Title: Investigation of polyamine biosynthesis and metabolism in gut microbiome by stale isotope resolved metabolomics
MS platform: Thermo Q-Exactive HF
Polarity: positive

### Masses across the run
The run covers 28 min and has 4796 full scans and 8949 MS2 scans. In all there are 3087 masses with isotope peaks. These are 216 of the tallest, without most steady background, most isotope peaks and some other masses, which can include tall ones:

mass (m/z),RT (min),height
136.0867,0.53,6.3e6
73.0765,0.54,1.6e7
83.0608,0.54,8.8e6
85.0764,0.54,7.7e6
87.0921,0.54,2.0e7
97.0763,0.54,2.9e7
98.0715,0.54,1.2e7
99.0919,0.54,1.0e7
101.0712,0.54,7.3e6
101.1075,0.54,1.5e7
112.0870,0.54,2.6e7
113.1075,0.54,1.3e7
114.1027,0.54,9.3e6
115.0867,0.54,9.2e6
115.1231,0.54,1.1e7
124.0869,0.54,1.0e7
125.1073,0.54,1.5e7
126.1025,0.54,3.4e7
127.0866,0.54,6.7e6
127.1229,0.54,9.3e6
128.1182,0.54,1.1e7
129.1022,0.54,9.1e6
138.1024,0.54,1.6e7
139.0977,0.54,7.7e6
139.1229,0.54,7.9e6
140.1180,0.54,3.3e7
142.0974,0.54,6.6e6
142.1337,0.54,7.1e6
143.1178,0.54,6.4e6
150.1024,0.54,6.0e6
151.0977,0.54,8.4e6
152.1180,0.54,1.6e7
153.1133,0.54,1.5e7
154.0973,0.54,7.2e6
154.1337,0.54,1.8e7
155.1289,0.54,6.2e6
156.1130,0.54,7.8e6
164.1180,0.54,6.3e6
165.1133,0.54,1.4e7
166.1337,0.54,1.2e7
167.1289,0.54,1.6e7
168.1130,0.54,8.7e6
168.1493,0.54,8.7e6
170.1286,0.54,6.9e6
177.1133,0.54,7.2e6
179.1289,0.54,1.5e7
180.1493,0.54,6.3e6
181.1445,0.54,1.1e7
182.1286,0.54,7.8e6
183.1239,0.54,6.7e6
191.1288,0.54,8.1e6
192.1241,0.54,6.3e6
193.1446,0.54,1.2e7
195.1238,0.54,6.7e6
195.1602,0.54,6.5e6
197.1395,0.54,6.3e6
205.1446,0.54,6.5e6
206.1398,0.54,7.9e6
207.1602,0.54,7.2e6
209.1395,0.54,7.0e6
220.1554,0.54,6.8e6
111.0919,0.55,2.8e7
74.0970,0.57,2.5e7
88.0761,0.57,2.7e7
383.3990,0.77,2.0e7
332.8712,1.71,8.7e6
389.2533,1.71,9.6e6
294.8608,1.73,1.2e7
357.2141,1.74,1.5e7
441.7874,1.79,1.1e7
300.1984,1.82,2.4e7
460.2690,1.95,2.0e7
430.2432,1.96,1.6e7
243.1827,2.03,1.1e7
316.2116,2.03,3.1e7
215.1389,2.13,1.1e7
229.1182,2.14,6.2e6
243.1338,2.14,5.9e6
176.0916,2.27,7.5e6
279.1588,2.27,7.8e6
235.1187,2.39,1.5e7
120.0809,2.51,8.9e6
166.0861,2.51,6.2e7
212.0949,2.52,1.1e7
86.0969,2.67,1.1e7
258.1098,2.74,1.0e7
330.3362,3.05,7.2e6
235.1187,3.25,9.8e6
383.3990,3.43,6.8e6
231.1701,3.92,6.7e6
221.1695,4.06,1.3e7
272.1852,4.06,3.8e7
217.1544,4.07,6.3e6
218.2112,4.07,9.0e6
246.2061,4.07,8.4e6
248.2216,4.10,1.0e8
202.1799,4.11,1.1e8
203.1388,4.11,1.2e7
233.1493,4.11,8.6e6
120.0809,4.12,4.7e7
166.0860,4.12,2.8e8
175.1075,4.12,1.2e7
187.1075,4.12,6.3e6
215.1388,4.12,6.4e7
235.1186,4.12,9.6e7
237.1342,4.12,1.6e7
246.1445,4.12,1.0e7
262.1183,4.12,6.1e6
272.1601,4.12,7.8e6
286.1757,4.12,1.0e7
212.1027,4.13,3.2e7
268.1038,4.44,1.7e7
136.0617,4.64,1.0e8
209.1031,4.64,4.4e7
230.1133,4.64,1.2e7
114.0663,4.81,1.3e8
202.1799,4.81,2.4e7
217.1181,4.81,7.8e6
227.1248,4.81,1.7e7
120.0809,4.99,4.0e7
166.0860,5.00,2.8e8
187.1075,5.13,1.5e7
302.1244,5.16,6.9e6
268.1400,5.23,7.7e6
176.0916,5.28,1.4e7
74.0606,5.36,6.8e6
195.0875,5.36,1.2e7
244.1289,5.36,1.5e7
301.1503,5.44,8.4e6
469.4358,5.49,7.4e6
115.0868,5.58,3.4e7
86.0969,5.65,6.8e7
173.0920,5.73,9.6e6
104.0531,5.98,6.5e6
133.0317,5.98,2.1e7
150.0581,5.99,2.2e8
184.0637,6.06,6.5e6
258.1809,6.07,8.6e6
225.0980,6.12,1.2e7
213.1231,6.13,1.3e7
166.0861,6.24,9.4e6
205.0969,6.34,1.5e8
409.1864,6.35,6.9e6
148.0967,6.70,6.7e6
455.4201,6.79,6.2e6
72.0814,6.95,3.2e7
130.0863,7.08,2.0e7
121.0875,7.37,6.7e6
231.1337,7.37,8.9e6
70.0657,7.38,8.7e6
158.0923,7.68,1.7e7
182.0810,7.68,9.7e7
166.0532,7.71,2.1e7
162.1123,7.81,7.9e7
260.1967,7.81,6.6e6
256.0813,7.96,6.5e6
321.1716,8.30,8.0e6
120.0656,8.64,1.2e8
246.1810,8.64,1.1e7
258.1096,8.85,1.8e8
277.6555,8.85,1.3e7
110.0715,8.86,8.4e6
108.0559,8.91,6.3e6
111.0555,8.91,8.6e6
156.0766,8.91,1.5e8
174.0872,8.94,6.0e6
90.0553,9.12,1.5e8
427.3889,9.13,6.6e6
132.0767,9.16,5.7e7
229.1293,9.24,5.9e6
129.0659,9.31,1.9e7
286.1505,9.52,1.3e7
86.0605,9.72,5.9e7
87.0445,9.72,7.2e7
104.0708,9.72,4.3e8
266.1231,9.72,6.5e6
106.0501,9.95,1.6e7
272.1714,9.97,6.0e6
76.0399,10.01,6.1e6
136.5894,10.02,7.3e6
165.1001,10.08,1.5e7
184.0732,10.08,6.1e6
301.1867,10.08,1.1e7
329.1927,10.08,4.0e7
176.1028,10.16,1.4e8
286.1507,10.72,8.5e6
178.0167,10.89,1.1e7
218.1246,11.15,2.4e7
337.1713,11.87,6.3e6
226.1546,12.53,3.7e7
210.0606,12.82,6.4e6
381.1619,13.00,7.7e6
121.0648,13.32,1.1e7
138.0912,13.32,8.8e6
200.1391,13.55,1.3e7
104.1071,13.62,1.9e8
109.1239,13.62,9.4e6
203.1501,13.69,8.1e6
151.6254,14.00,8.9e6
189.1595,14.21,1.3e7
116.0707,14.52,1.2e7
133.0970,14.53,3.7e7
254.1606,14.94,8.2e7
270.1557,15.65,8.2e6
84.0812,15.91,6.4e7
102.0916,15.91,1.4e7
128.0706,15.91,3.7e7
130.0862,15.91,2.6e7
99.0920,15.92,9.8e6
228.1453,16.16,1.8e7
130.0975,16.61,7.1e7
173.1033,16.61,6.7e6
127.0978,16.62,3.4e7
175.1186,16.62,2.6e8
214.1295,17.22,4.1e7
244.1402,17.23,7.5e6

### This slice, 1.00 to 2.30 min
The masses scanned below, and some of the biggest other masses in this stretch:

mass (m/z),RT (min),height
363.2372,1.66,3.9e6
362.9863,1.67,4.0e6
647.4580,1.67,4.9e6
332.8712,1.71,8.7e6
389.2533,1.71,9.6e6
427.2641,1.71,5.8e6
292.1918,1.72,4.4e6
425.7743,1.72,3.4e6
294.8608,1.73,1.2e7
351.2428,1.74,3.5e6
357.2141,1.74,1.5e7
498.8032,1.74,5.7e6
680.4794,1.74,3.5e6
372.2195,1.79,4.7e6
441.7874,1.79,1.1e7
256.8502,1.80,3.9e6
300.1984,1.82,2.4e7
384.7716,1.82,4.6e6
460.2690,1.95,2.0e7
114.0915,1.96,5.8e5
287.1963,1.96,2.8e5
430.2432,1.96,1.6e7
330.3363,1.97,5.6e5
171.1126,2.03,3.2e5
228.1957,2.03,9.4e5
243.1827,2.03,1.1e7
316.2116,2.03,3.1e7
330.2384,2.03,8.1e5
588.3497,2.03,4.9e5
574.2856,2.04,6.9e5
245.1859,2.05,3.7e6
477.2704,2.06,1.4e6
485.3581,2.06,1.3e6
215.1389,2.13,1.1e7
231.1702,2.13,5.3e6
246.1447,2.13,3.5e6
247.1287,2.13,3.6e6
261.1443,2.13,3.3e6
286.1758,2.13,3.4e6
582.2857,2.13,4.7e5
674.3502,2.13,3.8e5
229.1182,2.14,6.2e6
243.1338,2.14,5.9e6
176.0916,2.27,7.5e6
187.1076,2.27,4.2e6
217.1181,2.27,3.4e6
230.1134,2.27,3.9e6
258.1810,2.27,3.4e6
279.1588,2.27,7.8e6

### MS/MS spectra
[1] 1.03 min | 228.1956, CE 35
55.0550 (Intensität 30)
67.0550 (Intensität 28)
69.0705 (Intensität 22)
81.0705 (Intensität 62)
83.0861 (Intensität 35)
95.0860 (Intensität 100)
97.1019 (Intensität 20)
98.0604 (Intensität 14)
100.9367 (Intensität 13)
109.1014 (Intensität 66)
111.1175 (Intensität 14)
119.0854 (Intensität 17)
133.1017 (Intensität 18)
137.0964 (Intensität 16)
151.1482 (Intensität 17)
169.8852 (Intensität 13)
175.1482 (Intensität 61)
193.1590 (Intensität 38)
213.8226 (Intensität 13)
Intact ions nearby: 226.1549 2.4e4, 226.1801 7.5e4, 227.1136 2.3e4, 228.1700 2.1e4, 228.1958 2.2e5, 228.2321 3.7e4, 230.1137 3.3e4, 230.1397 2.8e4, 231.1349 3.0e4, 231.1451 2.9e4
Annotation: Composition C13H26NO2+; not identified further. Estimated probability 1.00.
Peak formulas, by exact mass:
  55.0550 C4H7+ loss of C9H19NO2
  67.0550 C5H7+ loss of C8H19NO2
  69.0705 C5H9+ loss of C8H17NO2
  81.0705 C6H9+ loss of C7H17NO2
  83.0861 C6H11+ loss of C7H15NO2
  95.0860 C7H11+ loss of C6H15NO2
  97.1019 C7H13+ loss of C6H13NO2
  98.0604 C5H8NO+ loss of C8H18O
  109.1014 C8H13+ loss of C5H13NO2
  111.1175 C8H15+ loss of C5H11NO2
  119.0854 C9H11+
  133.1017 C10H13+
  151.1482 C11H19+ loss of C2H7NO2
  175.1482 C13H19+ loss of 2 H2O + NH3
  193.1590 C13H21O+ loss of H2O + NH3

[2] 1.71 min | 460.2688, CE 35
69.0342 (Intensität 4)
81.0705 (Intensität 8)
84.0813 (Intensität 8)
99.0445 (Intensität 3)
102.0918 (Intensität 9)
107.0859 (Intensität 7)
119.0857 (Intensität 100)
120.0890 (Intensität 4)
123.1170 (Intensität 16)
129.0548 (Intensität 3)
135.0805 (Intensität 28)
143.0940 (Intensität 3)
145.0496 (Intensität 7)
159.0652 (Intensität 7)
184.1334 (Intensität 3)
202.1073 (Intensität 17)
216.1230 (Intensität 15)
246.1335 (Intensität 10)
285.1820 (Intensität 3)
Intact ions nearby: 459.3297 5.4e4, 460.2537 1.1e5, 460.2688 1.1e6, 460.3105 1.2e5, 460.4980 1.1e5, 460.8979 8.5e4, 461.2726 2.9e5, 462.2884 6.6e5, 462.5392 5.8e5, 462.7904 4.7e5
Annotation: Ion formula probably C26H38NO6+. Estimated probability 0.75.
Peak formulas, by exact mass:
  81.0705 C6H9+
  84.0813 C5H10N+
  102.0918 C5H12NO+
  107.0859 C8H11+
  119.0857 C9H11+
  123.1170 C9H15+
  135.0805 C9H11O+
  145.0496 C6H9O4+
  159.0652 C7H11O4+
  202.1073 C9H16NO4+
  216.1230 C10H18NO4+
  246.1335 C11H20NO5+

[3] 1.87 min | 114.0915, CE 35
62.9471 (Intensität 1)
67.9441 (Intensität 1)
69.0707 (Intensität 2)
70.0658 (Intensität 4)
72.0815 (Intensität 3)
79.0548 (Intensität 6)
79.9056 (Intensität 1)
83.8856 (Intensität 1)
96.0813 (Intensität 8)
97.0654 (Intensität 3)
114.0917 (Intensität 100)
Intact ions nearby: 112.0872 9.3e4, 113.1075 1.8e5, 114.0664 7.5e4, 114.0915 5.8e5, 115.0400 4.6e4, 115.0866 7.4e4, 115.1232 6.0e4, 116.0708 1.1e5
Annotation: Composition C6H12NO+; not identified further. Estimated probability 1.00.
Peak formulas, by exact mass:
  69.0707 C5H9+ loss of CH3NO
  70.0658 C4H8N+ loss of C2H4O
  72.0815 C4H10N+ loss of C2H2O
  79.0548 C6H7+ loss of H2O + NH3
  96.0813 C6H10N+ loss of H2O
  97.0654 C6H9O+ loss of NH3
  114.0917 C6H12NO+ precursor

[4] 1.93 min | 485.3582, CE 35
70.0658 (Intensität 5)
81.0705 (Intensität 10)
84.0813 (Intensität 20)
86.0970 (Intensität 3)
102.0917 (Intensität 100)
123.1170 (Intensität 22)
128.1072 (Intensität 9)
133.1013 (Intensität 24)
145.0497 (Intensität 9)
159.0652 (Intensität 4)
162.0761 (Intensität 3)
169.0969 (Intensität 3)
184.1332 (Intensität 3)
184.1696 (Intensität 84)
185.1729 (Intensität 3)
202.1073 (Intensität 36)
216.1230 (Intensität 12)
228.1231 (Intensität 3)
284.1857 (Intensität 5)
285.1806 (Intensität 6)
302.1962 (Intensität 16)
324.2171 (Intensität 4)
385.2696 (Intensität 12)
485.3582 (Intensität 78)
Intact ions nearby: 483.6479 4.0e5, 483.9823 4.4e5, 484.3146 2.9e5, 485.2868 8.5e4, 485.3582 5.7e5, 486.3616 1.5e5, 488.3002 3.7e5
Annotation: Ion C26H49N2O6+, likely [M+H]+ of C26H48N2O6; structure open. Estimated probability 0.95.
Possible structures for C26H48N2O6 [M+H]+ (probability):
  CC1(C)CC(OC(=O)CCC(=O)OC2CC(C)(C)N(CCO)C(C)(C)C2)CC(C)(C)N1CCO: 0.15
  CC1(C)CC(O)CC(C)(C)N1CCOC(=O)CCC(=O)OCCN1C(C)(C)CC(O)CC1(C)C (in silico): 0.05
  not listed: 0.80
Peak formulas, by exact mass:
  70.0658 C4H8N+
  81.0705 C6H9+
  84.0813 C5H10N+
  102.0917 C5H12NO+
  123.1170 C9H15+
  128.1072 C7H14NO+
  133.1013 C10H13+
  145.0497 C6H9O4+
  159.0652 C7H11O4+
  184.1696 C11H22NO+
  202.1073 C9H16NO4+
  216.1230 C10H18NO4+
  284.1857 C15H26NO4+
  285.1806 C14H25N2O4+
  302.1962 C15H28NO5+ loss of C11H21NO
  385.2696 C20H37N2O5+ loss of C6H12O
  485.3582 C26H49N2O6+ precursor

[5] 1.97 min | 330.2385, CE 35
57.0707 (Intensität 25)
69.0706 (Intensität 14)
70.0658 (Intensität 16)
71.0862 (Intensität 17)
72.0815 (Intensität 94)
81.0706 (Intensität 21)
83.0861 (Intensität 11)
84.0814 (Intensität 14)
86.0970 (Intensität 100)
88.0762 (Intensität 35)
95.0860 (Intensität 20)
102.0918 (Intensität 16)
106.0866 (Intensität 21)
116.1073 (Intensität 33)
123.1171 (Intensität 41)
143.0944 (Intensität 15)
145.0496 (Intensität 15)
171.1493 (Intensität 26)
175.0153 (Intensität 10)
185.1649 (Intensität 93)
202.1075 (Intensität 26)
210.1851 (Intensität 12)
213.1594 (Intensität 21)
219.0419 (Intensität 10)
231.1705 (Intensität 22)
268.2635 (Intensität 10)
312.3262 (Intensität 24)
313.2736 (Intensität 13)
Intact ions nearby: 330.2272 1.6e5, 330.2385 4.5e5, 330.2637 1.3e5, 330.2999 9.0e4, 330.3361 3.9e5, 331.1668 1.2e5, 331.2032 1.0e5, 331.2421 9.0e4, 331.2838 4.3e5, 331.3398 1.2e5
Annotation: Ion C16H32N3O4+, likely [M+H]+ of C16H31N3O4; structure open. This scan alone may not settle the call. Estimated probability 0.79. The spectrum may be mixed.
Peak formulas, by exact mass:
  57.0707 C4H9+
  69.0706 C5H9+
  70.0658 C4H8N+
  71.0862 C5H11+
  72.0815 C4H10N+
  81.0706 C6H9+
  83.0861 C6H11+
  84.0814 C5H10N+
  86.0970 C5H12N+
  88.0762 C4H10NO+
  95.0860 C7H11+
  102.0918 C5H12NO+
  106.0866 C4H12NO2+
  116.1073 C6H14NO+
  123.1171 C9H15+
  145.0496 C6H9O4+ loss of C10H23N3
  171.1493 C9H19N2O+ loss of C7H13NO3
  185.1649 C10H21N2O+ loss of C6H11NO3
  202.1075 C9H16NO4+ loss of C7H16N2
  210.1851 C13H24NO+ loss of C3H8N2O3
  213.1594 C11H21N2O2+ loss of C5H11NO2
  231.1705 C11H23N2O3+ loss of C5H9NO

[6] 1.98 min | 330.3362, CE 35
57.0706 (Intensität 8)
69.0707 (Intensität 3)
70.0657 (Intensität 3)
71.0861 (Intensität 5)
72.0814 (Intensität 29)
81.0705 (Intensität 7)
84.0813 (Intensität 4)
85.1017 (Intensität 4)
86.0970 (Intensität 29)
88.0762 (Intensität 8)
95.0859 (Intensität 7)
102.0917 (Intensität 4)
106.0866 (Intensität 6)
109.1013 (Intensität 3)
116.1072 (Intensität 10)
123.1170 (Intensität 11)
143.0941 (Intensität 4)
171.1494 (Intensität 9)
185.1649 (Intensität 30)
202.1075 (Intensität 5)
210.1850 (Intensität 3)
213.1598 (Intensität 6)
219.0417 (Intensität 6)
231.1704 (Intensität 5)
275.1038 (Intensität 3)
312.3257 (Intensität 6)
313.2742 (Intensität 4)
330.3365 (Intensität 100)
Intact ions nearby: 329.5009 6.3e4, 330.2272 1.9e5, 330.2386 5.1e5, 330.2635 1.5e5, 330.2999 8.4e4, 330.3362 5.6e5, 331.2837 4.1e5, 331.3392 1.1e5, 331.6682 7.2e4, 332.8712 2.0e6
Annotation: Composition C20H44NO2+; not identified further. Estimated probability 0.93. The spectrum may be mixed.
Peak formulas, by exact mass:
  57.0706 C4H9+
  69.0707 C5H9+
  71.0861 C5H11+
  81.0705 C6H9+
  85.1017 C6H13+
  95.0859 C7H11+
  109.1013 C8H13+
  123.1170 C9H15+
  312.3257 C20H42NO+ loss of H2O
  330.3365 C20H44NO2+ precursor

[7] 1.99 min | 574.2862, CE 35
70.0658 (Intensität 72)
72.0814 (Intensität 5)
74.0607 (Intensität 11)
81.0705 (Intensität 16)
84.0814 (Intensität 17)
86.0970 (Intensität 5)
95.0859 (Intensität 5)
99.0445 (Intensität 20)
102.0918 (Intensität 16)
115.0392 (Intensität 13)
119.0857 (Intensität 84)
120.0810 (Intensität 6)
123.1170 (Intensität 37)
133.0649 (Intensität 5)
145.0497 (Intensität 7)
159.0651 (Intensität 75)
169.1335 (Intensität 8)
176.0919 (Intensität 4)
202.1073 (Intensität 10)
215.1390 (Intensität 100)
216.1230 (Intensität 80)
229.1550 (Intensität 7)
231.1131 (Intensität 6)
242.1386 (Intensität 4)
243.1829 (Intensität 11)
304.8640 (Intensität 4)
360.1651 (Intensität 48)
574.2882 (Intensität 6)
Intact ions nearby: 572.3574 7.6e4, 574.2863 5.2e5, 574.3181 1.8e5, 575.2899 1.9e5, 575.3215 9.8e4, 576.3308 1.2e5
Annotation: Ion C28H40N5O8+, likely [M+H]+ of C28H39N5O8; structure open. Estimated probability 0.87. Likely class: Polypeptides.
Possible structures for C28H39N5O8 [M+H]+ (probability):
  CC(C)C(NC(=O)C1CCCN1C(=O)C(NC(=O)C(Cc1ccccc1)NC(=O)C1CCC(=O)N1)C(C)O)C(=O)O (in silico): 0.12
  not listed: 0.88
Peak formulas, by exact mass:
  70.0658 C4H8N+
  72.0814 C4H10N+
  74.0607 C3H8NO+
  81.0705 C6H9+
  84.0814 C5H10N+
  86.0970 C5H12N+
  95.0859 C7H11+
  99.0445 C5H7O2+
  102.0918 C5H12NO+
  115.0392 C5H7O3+
  119.0857 C9H11+
  120.0810 C8H10N+
  123.1170 C9H15+
  133.0649 C9H9O+
  145.0497 C6H9O4+
  159.0651 C7H11O4+
  169.1335 C9H17N2O+
  176.0919 C7H14NO4+
  202.1073 C9H16NO4+
  215.1390 C10H19N2O3+
  216.1230 C10H18NO4+
  229.1550 C11H21N2O3+
  231.1131 C13H15N2O2+
  242.1386 C12H20NO4+
  243.1829 C11H23N4O2+
  574.2882 C28H40N5O8+ precursor

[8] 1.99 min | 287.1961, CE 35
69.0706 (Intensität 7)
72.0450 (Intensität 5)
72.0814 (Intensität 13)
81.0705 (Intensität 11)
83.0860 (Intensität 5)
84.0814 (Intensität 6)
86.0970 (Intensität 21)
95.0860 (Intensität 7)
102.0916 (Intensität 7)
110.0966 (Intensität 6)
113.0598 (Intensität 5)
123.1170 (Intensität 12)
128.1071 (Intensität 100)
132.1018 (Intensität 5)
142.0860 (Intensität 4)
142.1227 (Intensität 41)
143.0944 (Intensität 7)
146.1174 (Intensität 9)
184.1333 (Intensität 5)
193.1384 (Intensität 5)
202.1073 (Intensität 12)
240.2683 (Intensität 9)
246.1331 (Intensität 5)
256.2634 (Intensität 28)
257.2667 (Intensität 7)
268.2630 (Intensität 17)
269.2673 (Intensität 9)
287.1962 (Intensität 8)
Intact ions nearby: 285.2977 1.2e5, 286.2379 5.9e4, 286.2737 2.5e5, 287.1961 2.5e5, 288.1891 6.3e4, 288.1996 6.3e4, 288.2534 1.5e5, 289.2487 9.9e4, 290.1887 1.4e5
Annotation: Ion formula probably C14H27N2O4+. Estimated probability 0.83.
Peak formulas, by exact mass:
  69.0706 C5H9+
  72.0450 C3H6NO+
  72.0814 C4H10N+
  81.0705 C6H9+
  83.0860 C6H11+
  84.0814 C5H10N+
  86.0970 C5H12N+
  95.0860 C7H11+ loss of C7H16N2O4
  102.0916 C5H12NO+ loss of C9H15NO3
  110.0966 C7H12N+ loss of C7H15NO4
  113.0598 C6H9O2+ loss of C8H18N2O2
  123.1170 C9H15+ loss of C5H12N2O4
  128.1071 C7H14NO+ loss of C7H13NO3
  132.1018 C6H14NO2+ loss of C8H13NO2
  142.0860 C7H12NO2+ loss of C7H15NO2
  142.1227 C8H16NO+ loss of C6H11NO3
  146.1174 C7H16NO2+ loss of C7H11NO2
  184.1333 C10H18NO2+ loss of C4H9NO2
  202.1073 C9H16NO4+ loss of C5H11N
  287.1962 C14H27N2O4+ precursor

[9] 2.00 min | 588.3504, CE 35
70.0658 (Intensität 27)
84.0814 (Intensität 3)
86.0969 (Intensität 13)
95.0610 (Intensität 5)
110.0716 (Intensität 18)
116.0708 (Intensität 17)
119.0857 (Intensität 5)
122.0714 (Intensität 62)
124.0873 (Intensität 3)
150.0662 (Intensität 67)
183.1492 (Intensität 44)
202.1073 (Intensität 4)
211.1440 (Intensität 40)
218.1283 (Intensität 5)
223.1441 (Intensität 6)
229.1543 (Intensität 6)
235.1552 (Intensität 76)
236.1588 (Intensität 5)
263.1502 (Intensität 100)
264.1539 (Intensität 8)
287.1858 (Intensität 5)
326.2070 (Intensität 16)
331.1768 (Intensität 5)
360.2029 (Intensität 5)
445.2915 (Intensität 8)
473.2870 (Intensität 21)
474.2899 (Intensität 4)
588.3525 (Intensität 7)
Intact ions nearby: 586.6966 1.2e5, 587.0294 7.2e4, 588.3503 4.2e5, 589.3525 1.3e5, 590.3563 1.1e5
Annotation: Ion C29H46N7O6+, likely [M+H]+ of C29H45N7O6; structure open. Estimated probability 0.79.
Peak formulas, by exact mass:
  70.0658 C4H8N+
  86.0969 C5H12N+
  95.0610 C5H7N2+
  110.0716 C5H8N3+
  116.0708 C5H10NO2+
  119.0857 C9H11+
  122.0714 C6H8N3+
  150.0662 C7H8N3O+
  183.1492 C10H19N2O+
  202.1073 C9H16NO4+
  211.1440 C11H19N2O2+
  223.1441 C12H19N2O2+
  287.1858 C15H27O5+
  331.1768 C17H23N4O3+
  360.2029 C18H26N5O3+
  473.2870 C24H37N6O4+ loss of C5H9NO2
  588.3525 C29H46N7O6+ precursor

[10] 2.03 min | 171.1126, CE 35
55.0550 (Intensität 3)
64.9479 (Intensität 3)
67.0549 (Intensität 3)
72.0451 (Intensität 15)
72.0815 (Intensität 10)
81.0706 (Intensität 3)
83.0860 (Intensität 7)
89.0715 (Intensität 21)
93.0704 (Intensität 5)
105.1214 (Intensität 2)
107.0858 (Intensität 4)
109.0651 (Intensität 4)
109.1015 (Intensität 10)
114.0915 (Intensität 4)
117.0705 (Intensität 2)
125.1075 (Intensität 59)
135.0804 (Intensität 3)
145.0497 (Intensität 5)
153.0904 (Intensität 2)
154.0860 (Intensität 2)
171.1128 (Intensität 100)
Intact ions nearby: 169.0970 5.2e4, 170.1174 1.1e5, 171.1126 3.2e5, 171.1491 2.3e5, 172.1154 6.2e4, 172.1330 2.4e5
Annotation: Composition C8H15N2O2+; not identified further. Estimated probability 0.99.
Peak formulas, by exact mass:
  55.0550 C4H7+ loss of C4H8N2O2
  67.0549 C5H7+ loss of C3H8N2O2
  72.0451 C3H6NO+ loss of C5H9NO
  72.0815 C4H10N+ loss of C4H5NO2
  81.0706 C6H9+ loss of C2H6N2O2
  83.0860 C6H11+ loss of C2H4N2O2
  89.0715 C3H9N2O+ loss of C5H6O
  93.0704 C7H9+ loss of CH6N2O2
  109.0651 C7H9O+ loss of CH6N2O
  114.0915 C6H12NO+ loss of C2H3NO
  125.1075 C7H13N2+ loss of CH2O2
  171.1128 C8H15N2O2+ precursor

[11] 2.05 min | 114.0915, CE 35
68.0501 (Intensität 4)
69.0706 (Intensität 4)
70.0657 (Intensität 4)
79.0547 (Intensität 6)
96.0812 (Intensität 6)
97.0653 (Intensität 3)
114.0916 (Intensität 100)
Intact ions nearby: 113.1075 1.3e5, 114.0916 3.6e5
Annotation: Composition C6H12NO+; not identified further. Estimated probability 1.00.
Peak formulas, by exact mass:
  68.0501 C4H6N+ loss of C2H6O
  69.0706 C5H9+ loss of CH3NO
  70.0657 C4H8N+ loss of C2H4O
  79.0547 C6H7+ loss of H2O + NH3
  96.0812 C6H10N+ loss of H2O
  97.0653 C6H9O+ loss of NH3
  114.0916 C6H12NO+ precursor

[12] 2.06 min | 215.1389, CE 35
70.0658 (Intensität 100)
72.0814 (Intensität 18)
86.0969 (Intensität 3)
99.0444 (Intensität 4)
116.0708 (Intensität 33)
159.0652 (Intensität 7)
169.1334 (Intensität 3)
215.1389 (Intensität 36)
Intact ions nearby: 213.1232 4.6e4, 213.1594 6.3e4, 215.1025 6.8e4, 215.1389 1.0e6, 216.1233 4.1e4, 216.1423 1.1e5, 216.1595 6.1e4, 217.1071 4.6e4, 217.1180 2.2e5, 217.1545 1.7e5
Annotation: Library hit: H-Pro-Val-OH; C10H18N2O3; [M+H]+; CC(C)C(NC(=O)C1CCCN1)C(=O)O. Compound class: Organic acids and derivatives > Carboxylic acids and derivatives.
Peak formulas, by exact mass:
  70.0658 C4H8N+ pyrrolinium (proline/pyrrolidine immonium)
  72.0814 C4H10N+ valine immonium
  86.0969 C5H12N+ loss of C5H7NO3
  116.0708 C5H10NO2+ (piece *NC(C(=O)O)C(C)C)
  169.1334 C9H17N2O+ loss of CH2O2
  215.1389 C10H19N2O3+ precursor

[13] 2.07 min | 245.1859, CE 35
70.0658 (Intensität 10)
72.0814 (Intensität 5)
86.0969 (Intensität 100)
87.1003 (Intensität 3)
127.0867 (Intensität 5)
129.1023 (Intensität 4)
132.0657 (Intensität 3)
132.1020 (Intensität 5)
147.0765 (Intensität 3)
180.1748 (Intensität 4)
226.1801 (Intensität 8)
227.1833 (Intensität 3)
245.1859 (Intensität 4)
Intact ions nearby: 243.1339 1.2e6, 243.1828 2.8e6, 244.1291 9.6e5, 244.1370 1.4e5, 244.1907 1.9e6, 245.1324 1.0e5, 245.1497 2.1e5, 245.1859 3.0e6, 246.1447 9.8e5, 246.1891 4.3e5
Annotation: Level 3: related to the [M+H]+ ion of Leucylvaline, CC(C)CC(N)C(=O)NC(C(=O)O)C(C)C, with +CH2 (+14.0157 Da). Likely C12H24N2O3, observed as [M+H]+. Treat the relationship as a lead only.
Peak formulas, by exact mass:
  70.0658 C4H8N+ loss of C8H17NO3
  72.0814 C4H10N+ loss of C8H15NO3
  86.0969 C5H12N+ loss of C7H13NO3
  132.1020 C6H14NO2+ loss of C6H11NO
  245.1859 C12H25N2O3+ precursor

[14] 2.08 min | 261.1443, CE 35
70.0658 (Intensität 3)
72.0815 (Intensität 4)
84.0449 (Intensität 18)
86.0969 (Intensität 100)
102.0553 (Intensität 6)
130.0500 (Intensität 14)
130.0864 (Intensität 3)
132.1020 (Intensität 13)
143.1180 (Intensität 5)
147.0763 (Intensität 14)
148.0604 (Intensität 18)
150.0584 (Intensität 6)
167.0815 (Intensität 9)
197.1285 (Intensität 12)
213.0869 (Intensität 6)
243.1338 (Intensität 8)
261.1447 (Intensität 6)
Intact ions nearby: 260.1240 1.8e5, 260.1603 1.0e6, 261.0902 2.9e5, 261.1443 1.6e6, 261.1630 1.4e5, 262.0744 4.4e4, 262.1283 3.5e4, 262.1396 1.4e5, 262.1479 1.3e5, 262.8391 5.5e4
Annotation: Level 3: C11H20N2O5 | [M+H]+ | Leu-Glu or isomer | CC(C)CC(N)C(=O)NC(CCC(=O)O)C(=O)O The isomer Isoleucylglutamate (CCC(C)C(N)C(=O)NC(CCC(=O)O)C(=O)O) fits about as well. Compound class: Organic acids and derivatives > Carboxylic acids and derivatives.
Peak formulas, by exact mass:
  70.0658 C4H8N+ loss of C7H13NO5
  72.0815 C4H10N+ loss of C7H11NO5
  84.0449 C4H6NO+ loss of C7H15NO4
  86.0969 C5H12N+ loss of C6H9NO5
  102.0553 C4H8NO2+ loss of C7H13NO3
  130.0500 C5H8NO3+ loss of C6H13NO2
  130.0864 C6H12NO2+ loss of C5H9NO3
  143.1180 C7H15N2O+ loss of C4H6O4
  147.0763 C5H11N2O3+ loss of C6H10O2
  148.0604 C5H10NO4+ loss of C6H11NO
  243.1338 C11H19N2O4+ loss of H2O
  261.1447 C11H21N2O5+ precursor

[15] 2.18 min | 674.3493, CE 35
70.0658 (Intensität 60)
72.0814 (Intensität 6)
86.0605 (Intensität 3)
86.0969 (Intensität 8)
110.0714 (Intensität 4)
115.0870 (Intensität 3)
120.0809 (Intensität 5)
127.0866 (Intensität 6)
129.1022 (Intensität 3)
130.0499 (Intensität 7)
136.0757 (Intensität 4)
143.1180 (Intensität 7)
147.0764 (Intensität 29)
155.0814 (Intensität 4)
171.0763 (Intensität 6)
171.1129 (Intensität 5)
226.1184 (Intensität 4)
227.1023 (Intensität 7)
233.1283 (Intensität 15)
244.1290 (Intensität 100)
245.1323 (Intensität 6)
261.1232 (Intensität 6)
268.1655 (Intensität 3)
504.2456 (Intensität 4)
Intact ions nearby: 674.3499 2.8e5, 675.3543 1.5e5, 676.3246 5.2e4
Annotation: [M+H]+ of C32H47N7O9; a weak lead is CC(N)C(=O)NC(C(=O)N1CCCC1C(=O)NC(Cc1ccc(O)cc1)C(=O)N1CCCC1C(=O)NC(CCC(N)=O)C(=O)O)C(C)C or something close to it. Estimated probability 0.55. Likely class: Carboxylic acids and derivatives.
Peak formulas, by exact mass:
  70.0658 C4H8N+
  72.0814 C4H10N+
  86.0969 C5H12N+
  120.0809 C8H10N+
  127.0866 C6H11N2O+
  130.0499 C5H8NO3+
  143.1180 C7H15N2O+
  147.0764 C5H11N2O3+
  155.0814 C7H11N2O2+
  171.0763 C7H11N2O3+
  171.1129 C8H15N2O2+
  227.1023 C10H15N2O4+
  233.1283 C13H17N2O2+
  244.1290 C10H18N3O4+
  261.1232 C14H17N2O3+
  504.2456 C24H34N5O7+ loss of C8H14N2O2

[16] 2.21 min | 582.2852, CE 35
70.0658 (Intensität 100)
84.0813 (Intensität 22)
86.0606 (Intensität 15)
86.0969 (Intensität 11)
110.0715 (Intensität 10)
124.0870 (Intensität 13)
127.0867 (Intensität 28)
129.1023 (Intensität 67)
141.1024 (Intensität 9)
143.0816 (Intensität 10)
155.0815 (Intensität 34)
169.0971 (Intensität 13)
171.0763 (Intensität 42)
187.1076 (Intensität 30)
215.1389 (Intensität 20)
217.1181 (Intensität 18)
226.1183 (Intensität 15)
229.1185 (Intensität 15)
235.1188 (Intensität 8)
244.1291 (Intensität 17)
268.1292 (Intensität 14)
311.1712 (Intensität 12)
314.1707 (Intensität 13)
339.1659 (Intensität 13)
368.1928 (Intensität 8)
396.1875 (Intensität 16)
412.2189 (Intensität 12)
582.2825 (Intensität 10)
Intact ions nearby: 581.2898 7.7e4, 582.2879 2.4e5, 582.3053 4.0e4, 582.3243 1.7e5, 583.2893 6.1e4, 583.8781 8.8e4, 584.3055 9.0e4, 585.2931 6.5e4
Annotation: By mass alone: 171.0763 C7H11N2O3+, 143.0816 C6H11N2O2+, 141.1024 C7H13N2O+, 129.1023 C6H13N2O+, 127.0867 C6H11N2O+, 124.0870 C6H10N3+, 110.0715 C5H8N3+, 86.0969 C5H12N+, 86.0606 C4H8NO+, 84.0813 C5H10N+, 70.0658 C4H8N+. Possible markers: 84.0813 (lysine or pipecolate immonium), 70.0658 (proline immonium).

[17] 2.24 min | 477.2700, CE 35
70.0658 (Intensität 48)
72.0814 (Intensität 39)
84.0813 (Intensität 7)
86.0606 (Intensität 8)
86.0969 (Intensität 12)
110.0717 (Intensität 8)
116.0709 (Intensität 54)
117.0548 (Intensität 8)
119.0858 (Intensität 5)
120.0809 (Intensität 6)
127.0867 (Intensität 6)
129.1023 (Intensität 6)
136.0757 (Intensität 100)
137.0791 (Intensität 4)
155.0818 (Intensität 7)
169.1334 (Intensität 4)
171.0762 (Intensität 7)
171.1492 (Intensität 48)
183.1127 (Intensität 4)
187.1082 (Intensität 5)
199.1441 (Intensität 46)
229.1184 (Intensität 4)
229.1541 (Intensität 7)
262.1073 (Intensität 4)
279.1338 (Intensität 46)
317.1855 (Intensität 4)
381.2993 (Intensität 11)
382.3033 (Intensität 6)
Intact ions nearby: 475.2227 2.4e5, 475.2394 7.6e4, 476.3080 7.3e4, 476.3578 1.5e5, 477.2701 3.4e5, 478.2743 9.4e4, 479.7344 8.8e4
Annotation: Ion C24H37N4O6+, likely [M+H]+ of C24H36N4O6; structure open. Estimated probability 0.97. Likely class: Polypeptides.
Possible structures for C24H36N4O6 [M+H]+ (probability):
  CC(C)C(N)C(=O)NC(C(=O)NC(Cc1ccc(O)cc1)C(=O)N1CCCC1C(=O)O)C(C)C (in silico): 0.19
  not listed: 0.81
Peak formulas, by exact mass:
  70.0658 C4H8N+
  72.0814 C4H10N+
  84.0813 C5H10N+
  86.0606 C4H8NO+
  86.0969 C5H12N+
  110.0717 C5H8N3+
  116.0709 C5H10NO2+
  117.0548 C5H9O3+
  119.0858 C9H11+
  120.0809 C8H10N+
  127.0867 C6H11N2O+
  129.1023 C6H13N2O+
  136.0757 C8H10NO+
  155.0818 C7H11N2O2+
  171.0762 C7H11N2O3+
  171.1492 C9H19N2O+
  187.1082 C8H15N2O3+
  199.1441 C10H19N2O2+
  229.1184 C10H17N2O4+
  262.1073 C14H16NO4+
  279.1338 C14H19N2O4+ loss of C10H18N2O2
  317.1855 C18H25N2O3+ loss of C6H12N2O3

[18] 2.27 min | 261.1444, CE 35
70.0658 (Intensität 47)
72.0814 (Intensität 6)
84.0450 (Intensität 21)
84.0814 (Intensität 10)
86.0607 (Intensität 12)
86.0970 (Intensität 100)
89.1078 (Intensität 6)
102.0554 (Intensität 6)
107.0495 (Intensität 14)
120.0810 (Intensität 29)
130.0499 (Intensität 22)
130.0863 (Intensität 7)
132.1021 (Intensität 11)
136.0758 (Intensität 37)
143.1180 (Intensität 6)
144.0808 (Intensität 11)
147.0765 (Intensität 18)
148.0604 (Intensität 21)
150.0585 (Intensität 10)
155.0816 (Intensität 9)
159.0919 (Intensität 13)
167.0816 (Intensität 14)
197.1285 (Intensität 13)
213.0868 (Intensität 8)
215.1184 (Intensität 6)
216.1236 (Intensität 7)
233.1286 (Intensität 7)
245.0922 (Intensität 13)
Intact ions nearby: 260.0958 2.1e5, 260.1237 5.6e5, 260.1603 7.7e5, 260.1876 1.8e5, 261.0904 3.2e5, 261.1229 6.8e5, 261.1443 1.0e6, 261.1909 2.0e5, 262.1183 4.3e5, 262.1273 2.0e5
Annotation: [M+H]+ of C11H20N2O5; a weak lead is Leu-Glu, CC(C)CC(N)C(=O)NC(CCC(=O)O)C(=O)O or something close to it. Estimated probability 0.55. Likely class: Carboxylic acids and derivatives. The spectrum may be mixed.
Peak formulas, by exact mass:
  70.0658 C4H8N+ loss of C7H13NO5
  72.0814 C4H10N+ loss of C7H11NO5
  84.0450 C4H6NO+ loss of C7H15NO4
  84.0814 C5H10N+ loss of C6H11NO5
  86.0607 C4H8NO+ loss of C7H13NO4
  86.0970 C5H12N+ loss of C6H9NO5
  89.1078 C4H13N2+ loss of C7H8O5
  102.0554 C4H8NO2+ loss of C7H13NO3
  107.0495 C7H7O+
  120.0810 C8H10N+
  130.0499 C5H8NO3+ loss of C6H13NO2
  130.0863 C6H12NO2+ loss of C5H9NO3
  132.1021 C6H14NO2+ loss of C5H7NO3
  136.0758 C8H10NO+
  143.1180 C7H15N2O+ loss of C4H6O4
  144.0808 C10H10N+
  147.0765 C5H11N2O3+ loss of C6H10O2
  148.0604 C5H10NO4+ loss of C6H11NO
  155.0816 C7H11N2O2+ loss of C4H10O3
  159.0919 C10H11N2+
  167.0816 C8H11N2O2+
  197.1285 C10H17N2O2+ loss of CH2O2 + H2O
  213.0868 C9H13N2O4+
  216.1236 C10H18NO4+ loss of CH3NO

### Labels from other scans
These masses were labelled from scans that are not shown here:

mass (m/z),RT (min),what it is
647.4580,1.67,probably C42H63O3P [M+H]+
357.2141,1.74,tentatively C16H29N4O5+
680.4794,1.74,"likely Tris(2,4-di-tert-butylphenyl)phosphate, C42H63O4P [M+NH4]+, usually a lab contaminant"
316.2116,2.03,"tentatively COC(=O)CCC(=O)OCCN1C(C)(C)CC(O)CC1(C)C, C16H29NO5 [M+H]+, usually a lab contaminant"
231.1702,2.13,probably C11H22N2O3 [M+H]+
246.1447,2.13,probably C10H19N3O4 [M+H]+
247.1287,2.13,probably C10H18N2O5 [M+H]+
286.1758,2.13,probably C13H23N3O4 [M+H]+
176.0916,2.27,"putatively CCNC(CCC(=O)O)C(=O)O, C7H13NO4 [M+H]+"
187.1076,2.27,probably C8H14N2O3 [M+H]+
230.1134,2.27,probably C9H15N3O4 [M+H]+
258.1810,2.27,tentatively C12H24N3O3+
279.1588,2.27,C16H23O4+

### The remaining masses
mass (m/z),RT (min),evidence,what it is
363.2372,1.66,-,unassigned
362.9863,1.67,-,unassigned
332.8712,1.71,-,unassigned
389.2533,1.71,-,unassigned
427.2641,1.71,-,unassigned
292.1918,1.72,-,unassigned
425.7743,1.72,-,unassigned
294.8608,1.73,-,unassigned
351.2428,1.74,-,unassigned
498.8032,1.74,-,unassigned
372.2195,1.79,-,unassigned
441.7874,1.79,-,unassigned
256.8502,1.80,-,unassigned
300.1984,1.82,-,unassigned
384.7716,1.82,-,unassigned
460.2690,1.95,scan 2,tentatively C26H38NO6+
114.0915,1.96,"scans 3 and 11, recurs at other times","C6H12NO+ (perhaps background, or a peak's tail)"
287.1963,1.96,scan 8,tentatively C14H27N2O4+
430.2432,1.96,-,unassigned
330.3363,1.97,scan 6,C20H44NO2+ (the spectrum may be mixed)
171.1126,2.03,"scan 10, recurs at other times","C8H15N2O2+ (perhaps background, or a peak's tail)"
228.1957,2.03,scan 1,C13H26NO2+
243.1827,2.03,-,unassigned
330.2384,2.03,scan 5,probably C16H31N3O4 [M+H]+ (the spectrum may be mixed)
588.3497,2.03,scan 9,probably C29H45N7O6 [M+H]+
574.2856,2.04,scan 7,probably C28H39N5O8 [M+H]+
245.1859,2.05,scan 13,probably C12H24N2O3 [M+H]+
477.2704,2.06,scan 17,probably C24H36N4O6 [M+H]+
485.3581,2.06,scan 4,probably C26H48N2O6 [M+H]+
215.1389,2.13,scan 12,"putatively H-Pro-Val-OH, C10H18N2O3 [M+H]+"
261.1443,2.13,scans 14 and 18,"tentatively Leu-Glu or an isomer, C11H20N2O5 [M+H]+"
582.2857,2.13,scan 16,unassigned
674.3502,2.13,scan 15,"tentatively CC(N)C(=O)NC(C(=O)N1CCCC1C(=O)NC(Cc1ccc(O)cc1)C(=O)N1CCCC1C(=O)NC(CCC(N)=O)C(=O)O)C(C)C or an isomer, C32H47N7O9 [M+H]+"
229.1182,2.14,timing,probably [M+H-H2O]+ of the molecule that gives 247.1287 (C10H18N2O5)
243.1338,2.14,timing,probably [M+H-H2O]+ of the molecule that gives 261.1443 (tentatively Leu-Glu or an isomer)
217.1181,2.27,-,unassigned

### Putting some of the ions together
- At 2.13 min, 2 masses probably come from one molecule, tentatively Leu-Glu or an isomer (C11H20N2O5): 261.1443 [M+H]+ and 243.1338 [M+H-H2O]+.
- At 2.13 min, 2 masses probably come from one molecule, C10H18N2O5: 247.1287 [M+H]+ and 229.1182 [M+H-H2O]+.